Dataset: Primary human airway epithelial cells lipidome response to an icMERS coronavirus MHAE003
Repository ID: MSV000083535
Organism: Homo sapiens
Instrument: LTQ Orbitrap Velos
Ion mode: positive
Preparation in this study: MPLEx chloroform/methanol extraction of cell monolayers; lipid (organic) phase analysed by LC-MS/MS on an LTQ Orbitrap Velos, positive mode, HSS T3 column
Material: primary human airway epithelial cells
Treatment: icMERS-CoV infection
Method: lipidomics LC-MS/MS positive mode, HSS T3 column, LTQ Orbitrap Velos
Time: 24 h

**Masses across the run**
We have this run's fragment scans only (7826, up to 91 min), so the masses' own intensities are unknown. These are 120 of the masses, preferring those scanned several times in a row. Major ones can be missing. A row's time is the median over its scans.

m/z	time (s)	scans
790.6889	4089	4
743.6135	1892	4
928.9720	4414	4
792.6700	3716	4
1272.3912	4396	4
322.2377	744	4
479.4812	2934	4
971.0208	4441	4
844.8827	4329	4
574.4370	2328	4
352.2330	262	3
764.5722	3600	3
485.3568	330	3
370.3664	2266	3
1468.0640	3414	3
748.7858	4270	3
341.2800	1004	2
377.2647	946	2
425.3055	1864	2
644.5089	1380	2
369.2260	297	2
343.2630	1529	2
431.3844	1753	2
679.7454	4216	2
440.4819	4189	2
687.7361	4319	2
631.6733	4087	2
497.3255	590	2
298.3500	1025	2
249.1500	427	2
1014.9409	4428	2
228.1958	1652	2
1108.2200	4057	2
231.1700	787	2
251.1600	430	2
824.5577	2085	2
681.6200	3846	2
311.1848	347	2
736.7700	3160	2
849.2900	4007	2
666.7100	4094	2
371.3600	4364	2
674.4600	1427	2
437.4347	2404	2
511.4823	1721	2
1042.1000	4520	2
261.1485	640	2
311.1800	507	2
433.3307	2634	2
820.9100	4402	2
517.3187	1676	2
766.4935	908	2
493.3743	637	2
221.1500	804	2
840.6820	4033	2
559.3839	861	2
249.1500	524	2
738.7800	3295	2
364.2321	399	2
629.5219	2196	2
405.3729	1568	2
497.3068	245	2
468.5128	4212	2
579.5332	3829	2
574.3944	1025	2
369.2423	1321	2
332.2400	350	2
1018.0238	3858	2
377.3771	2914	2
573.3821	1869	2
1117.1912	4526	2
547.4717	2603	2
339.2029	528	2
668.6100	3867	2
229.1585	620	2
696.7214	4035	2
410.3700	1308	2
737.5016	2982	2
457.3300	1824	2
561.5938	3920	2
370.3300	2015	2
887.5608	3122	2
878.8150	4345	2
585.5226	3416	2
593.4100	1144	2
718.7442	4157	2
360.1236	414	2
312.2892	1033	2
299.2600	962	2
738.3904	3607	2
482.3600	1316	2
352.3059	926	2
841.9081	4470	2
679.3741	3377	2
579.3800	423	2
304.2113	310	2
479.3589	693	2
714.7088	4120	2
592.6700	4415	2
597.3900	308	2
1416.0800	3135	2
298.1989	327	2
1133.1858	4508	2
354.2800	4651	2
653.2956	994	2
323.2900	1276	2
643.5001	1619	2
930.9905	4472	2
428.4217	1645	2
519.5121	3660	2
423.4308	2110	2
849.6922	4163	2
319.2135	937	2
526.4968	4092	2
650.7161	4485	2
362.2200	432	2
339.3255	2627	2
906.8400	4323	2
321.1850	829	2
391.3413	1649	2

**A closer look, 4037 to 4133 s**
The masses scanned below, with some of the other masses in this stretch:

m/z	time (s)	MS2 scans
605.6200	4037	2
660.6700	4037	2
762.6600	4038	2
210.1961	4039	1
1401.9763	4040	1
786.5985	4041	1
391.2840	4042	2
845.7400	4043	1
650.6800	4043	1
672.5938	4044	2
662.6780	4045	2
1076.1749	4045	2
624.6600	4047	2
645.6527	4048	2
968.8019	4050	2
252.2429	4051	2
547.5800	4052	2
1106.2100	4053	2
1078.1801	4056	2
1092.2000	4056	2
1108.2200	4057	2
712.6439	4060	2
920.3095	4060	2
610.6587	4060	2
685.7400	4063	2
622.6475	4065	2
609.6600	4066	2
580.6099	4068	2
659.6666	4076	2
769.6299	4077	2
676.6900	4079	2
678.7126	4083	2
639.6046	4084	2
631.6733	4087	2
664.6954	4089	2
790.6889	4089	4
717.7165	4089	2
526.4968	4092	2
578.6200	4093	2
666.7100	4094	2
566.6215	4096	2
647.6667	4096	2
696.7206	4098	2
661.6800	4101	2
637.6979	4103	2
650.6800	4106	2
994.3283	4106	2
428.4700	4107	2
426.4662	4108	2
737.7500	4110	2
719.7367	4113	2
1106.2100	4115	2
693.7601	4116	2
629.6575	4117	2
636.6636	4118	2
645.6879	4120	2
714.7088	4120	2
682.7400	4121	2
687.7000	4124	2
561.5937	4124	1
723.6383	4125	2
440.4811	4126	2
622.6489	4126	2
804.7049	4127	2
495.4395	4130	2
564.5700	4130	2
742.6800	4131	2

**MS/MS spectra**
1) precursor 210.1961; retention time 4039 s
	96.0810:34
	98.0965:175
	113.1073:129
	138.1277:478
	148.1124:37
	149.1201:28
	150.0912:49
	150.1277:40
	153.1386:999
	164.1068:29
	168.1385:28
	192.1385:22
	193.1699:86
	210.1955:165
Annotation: Likely formula C12H23N3 ([M+H]+, ion C12H24N3+).
Peak assignments: 210.1955 = C12H24N3+ precursor; 193.1699 = C12H21N2+; 153.1386 = C9H17N2+; 150.1277 = C10H16N+; 138.1277 = C9H16N+; 113.1073 = C6H13N2+; 98.0965 = C6H12N+

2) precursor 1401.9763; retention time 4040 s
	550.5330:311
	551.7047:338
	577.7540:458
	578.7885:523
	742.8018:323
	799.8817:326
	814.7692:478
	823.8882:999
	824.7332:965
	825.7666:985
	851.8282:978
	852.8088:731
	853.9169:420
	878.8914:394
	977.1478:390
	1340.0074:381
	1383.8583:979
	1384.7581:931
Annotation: Tentative composition C77H143O17P2+. This ion alone may not settle the call. Some main peaks are unassigned, so the spectrum may be mixed.

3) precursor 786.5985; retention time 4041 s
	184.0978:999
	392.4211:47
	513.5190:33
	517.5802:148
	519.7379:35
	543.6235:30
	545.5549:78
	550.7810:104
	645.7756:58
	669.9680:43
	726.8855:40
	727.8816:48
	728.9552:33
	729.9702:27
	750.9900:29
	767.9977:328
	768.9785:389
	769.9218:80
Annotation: Tentative composition C44H85NO8P+.
Peak assignments: 184.0978 = C9H14NO3+

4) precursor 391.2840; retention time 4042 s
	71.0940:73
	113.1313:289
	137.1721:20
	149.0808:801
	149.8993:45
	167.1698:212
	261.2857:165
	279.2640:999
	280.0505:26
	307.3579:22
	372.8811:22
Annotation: Tentative composition C24H39O4+. A better scan would help confirm this.

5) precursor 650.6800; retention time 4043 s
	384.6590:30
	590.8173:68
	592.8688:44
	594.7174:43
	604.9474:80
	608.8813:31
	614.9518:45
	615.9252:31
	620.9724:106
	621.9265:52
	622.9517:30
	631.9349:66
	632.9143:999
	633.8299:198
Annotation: Likely inorganic or metal-containing ion.

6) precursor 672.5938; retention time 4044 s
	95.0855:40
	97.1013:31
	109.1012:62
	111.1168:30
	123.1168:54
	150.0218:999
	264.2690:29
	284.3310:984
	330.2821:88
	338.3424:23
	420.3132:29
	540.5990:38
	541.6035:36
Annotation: Small ions: 123.1168 C9H15+, 109.1012 C8H13+. Candidate ion formulas, none certain: C40H82NO4S+, score 0.20. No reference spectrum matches.

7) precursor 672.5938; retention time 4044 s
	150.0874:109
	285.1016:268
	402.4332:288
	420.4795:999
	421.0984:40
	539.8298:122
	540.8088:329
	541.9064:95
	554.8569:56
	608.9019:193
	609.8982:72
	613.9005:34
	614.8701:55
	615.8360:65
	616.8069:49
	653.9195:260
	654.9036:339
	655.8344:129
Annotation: Likely inorganic or metal-containing ion.

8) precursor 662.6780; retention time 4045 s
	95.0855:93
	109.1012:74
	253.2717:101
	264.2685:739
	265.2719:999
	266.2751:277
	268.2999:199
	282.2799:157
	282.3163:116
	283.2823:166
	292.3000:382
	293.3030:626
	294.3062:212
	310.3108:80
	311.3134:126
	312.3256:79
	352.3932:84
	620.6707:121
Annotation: Losses from the precursor: C2H2O to 620.6707. Small ions: 109.1012 C8H13+, 95.0855 C7H11+. Formula: undetermined. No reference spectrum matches.

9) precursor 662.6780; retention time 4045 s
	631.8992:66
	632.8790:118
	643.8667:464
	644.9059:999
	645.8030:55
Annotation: Likely inorganic or metal-containing ion.

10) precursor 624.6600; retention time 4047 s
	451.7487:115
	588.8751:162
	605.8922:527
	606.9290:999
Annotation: Likely inorganic or metal-containing ion.

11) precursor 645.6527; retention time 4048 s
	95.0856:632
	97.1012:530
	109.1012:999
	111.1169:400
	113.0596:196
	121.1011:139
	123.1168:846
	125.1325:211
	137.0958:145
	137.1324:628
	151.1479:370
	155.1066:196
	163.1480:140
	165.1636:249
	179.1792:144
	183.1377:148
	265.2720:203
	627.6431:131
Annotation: Tentative composition C44H85O2+.
Peak assignments: 627.6431 = C44H83O+; 183.1377 = C11H19O2+; 179.1792 = C13H23+; 165.1636 = C12H21+; 163.1480 = C12H19+; 155.1066 = C9H15O2+; 151.1479 = C11H19+; 137.1324 = C10H17+; 137.0958 = C9H13O+; 125.1325 = C9H17+; 123.1168 = C9H15+; 121.1011 = C9H13+; 113.0596 = C6H9O2+; 111.1169 = C8H15+; 109.1012 = C8H13+; 97.1012 = C7H13+; 95.0856 = C7H11+

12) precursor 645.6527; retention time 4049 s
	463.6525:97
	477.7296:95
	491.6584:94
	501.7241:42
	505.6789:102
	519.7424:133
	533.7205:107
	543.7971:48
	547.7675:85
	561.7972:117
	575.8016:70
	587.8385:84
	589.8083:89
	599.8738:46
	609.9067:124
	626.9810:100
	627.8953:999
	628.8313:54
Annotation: Likely inorganic or metal-containing ion.

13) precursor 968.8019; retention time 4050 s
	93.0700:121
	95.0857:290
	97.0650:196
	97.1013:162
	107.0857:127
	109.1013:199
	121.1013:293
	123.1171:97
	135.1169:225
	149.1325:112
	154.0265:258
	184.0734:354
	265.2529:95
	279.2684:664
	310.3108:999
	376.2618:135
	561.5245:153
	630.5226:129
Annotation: Likely formula C57H110NO8P ([M+H]+, ion C57H111NO8P+).
Peak assignments: 630.5226 = C36H73NO5P+; 561.5245 = C37H69O3+; 310.3108 = C20H40NO+; 279.2684 = C19H35O+; 265.2529 = C18H33O+; 184.0734 = C5H15NO4P+; 154.0265 = C3H9NO4P+; 149.1325 = C11H17+; 135.1169 = C10H15+; 123.1171 = C9H15+; 121.1013 = C9H13+; 109.1013 = C8H13+; 107.0857 = C8H11+; 97.1013 = C7H13+; 97.0650 = C6H9O+; 95.0857 = C7H11+; 93.0700 = C7H9+
Candidates for C57H110NO8P [M+H]+, with the chance of each: 0.10 CCCCCCCCC=CCCCCCCCC(=O)OC(COC=CCCCCCCCCCCCCCC)COP(=O)(O)OCCNC(=O)CCCCCCCCCCCCCCCCC; 0.90 none of these

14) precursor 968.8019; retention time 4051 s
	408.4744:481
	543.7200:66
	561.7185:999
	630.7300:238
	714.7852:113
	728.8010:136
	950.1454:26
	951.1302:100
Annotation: Tentative composition C57H111NO8P+. A better scan would help confirm this.

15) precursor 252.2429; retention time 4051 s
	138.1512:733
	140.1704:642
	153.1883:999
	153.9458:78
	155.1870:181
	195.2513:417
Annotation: The ion is C15H30N3+. A better scan would help confirm this. Some main peaks are unassigned, so the spectrum may be mixed.

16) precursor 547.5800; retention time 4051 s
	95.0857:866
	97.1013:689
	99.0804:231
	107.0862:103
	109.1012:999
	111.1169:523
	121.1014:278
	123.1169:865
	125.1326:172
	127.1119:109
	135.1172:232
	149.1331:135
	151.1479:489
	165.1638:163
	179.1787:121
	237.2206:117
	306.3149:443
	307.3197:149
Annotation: Tentative composition C38H75O+.
Peak assignments: 237.2206 = C16H29O+; 179.1787 = C13H23+; 165.1638 = C12H21+; 151.1479 = C11H19+; 149.1331 = C11H17+; 135.1172 = C10H15+; 127.1119 = C8H15O+; 125.1326 = C9H17+; 123.1169 = C9H15+; 121.1014 = C9H13+; 111.1169 = C8H15+; 109.1012 = C8H13+; 107.0862 = C8H11+; 99.0804 = C6H11O+; 97.1013 = C7H13+; 95.0857 = C7H11+

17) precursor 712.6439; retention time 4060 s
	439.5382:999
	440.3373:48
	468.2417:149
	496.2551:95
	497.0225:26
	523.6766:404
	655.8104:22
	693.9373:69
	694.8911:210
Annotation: The ion is C43H86NO6+. A better scan would help confirm this. Some main peaks are unassigned, so the spectrum may be mixed.

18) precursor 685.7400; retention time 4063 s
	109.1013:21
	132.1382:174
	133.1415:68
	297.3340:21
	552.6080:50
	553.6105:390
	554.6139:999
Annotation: Likely inorganic or metal-containing ion. A better scan would help confirm this.

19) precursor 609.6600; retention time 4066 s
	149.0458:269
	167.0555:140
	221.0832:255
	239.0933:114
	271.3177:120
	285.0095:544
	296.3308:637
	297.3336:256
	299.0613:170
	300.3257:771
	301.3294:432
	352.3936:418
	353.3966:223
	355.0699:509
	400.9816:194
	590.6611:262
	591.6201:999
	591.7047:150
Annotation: Likely inorganic or metal-containing ion. A better scan would help confirm this.

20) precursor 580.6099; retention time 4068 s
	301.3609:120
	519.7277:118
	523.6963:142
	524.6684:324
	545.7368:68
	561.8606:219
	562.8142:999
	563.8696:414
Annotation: Likely inorganic or metal-containing ion.

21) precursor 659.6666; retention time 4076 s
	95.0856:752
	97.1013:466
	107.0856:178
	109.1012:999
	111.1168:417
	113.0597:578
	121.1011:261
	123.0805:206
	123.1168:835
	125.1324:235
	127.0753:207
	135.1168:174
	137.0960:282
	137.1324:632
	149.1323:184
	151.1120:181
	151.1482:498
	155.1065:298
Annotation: Candidate ion formulas, none certain: C45H87O2+, score 0.65. Under C45H87O2+: assigned product ions: 155.1065 C9H15O2+, 151.1482 C11H19+, 151.1120 C10H15O+, 149.1323 C11H17+, 137.1324 C10H17+, 137.0960 C9H13O+, 135.1168 C10H15+, 127.0753 C7H11O2+, 125.1324 C9H17+, 123.1168 C9H15+, 123.0805 C8H11O+, 121.1011 C9H13+, 113.0597 C6H9O2+, 111.1168 C8H15+, 109.1012 C8H13+, 107.0856 C8H11+, 97.1013 C7H13+, 95.0856 C7H11+. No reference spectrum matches.

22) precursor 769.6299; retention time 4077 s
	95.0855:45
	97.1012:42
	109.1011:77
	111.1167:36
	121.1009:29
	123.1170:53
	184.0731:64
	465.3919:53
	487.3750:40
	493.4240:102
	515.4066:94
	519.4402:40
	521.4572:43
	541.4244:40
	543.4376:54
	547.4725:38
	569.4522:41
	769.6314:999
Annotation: Small ions: 123.1170 C9H15+, 121.1009 C9H13+, 111.1167 C8H15+, 109.1011 C8H13+, 97.1012 C7H13+, 95.0855 C7H11+. Formula: undetermined. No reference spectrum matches.

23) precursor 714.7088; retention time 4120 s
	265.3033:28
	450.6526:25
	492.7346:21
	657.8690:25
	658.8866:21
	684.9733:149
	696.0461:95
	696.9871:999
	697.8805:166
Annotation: The ion is C48H92NO2+. A better scan would help confirm this. Some main peaks are unassigned, so the spectrum may be mixed.

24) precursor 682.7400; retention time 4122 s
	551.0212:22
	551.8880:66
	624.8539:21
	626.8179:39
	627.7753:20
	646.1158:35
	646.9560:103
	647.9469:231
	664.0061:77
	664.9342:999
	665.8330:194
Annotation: Likely inorganic or metal-containing ion.

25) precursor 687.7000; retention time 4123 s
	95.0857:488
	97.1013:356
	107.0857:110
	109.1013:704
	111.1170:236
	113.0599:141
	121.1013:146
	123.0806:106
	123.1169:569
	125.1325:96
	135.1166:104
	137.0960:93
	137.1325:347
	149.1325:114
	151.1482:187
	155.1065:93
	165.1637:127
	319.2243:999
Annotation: Small ions: 165.1637 C12H21+, 151.1482 C11H19+, 149.1325 C11H17+, 137.1325 C10H17+, 135.1166 C10H15+, 125.1325 C9H17+, 123.1169 C9H15+, 121.1013 C9H13+, 111.1170 C8H15+, 109.1013 C8H13+, 107.0857 C8H11+, 97.1013 C7H13+, 95.0857 C7H11+. Formula: undetermined. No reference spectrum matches.

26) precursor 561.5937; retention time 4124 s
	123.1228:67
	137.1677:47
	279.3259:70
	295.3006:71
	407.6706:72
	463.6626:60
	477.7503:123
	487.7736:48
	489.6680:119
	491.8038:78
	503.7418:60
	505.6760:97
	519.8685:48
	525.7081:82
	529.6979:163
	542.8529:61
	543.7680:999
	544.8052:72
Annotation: Likely inorganic or metal-containing ion.

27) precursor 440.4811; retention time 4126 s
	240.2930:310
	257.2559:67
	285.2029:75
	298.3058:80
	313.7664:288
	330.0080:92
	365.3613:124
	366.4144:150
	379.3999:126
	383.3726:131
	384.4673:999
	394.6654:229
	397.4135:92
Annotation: The ion is C29H62NO+. A better scan would help confirm this. Some main peaks are unassigned, so the spectrum may be mixed.

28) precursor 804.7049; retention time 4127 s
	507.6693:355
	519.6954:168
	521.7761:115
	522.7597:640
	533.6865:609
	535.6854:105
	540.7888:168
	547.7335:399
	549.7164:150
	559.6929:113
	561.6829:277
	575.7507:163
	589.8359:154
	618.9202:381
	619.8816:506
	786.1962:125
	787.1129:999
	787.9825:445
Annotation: The ion is C50H94NO6+. A better scan would help confirm this.

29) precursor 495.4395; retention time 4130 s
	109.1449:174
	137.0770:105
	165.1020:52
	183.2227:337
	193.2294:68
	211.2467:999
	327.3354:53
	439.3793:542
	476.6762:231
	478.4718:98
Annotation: The ion is C31H59O4+. A better scan would help confirm this.

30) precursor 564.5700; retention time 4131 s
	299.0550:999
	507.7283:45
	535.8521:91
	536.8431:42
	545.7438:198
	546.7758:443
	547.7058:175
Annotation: Tentative composition C37H74NO2+. A better scan would help confirm this.

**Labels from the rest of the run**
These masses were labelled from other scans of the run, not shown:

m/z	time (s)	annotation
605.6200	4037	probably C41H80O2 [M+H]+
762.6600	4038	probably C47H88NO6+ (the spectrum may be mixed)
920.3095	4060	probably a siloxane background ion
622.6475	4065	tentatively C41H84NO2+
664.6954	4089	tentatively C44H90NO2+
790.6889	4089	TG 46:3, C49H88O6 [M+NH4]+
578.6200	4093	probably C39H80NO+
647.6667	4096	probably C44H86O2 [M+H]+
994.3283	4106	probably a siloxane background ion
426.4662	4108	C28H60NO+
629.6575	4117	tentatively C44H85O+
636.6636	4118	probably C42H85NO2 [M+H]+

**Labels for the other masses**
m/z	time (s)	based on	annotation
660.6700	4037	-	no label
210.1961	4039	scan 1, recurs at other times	probably C12H23N3 [M+H]+ (perhaps background, or a peak's tail)
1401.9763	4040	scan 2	tentatively C77H143O17P2+ (the spectrum may be mixed)
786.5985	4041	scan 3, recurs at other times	tentatively C44H85NO8P+ (perhaps background, or a peak's tail)
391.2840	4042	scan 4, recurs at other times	tentatively C24H39O4+ (perhaps background, or a peak's tail)
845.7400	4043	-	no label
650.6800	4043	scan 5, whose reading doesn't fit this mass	no label
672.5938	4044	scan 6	no label
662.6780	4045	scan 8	no label
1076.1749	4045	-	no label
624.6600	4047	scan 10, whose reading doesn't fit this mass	no label
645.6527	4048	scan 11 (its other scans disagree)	tentatively C44H85O2+
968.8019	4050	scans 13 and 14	probably C57H110NO8P [M+H]+
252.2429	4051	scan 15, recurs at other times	probably C15H30N3+ (the spectrum may be mixed) (perhaps background, or a peak's tail)
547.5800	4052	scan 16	tentatively C38H75O+
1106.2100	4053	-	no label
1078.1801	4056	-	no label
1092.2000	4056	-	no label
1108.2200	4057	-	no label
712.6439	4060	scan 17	probably C43H86NO6+ (the spectrum may be mixed)
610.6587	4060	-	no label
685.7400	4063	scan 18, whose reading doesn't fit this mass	no label
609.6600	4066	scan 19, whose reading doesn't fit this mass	no label
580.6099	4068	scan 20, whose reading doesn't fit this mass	no label
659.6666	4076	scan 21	no label
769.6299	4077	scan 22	no label
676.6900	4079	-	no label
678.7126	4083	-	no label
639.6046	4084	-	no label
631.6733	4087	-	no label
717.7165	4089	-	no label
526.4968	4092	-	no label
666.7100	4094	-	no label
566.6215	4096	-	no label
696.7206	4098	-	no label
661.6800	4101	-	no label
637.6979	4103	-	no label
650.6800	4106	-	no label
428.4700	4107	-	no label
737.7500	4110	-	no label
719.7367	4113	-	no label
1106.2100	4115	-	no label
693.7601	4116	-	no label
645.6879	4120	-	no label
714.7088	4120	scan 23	probably C48H92NO2+ (the spectrum may be mixed)
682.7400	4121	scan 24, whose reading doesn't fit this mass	no label
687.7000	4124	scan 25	no label
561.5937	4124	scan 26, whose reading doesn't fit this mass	no label
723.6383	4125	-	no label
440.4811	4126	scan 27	probably C29H62NO+ (the spectrum may be mixed)
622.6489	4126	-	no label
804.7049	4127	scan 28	probably C50H94NO6+
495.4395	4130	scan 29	probably C31H59O4+
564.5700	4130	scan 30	tentatively C37H74NO2+
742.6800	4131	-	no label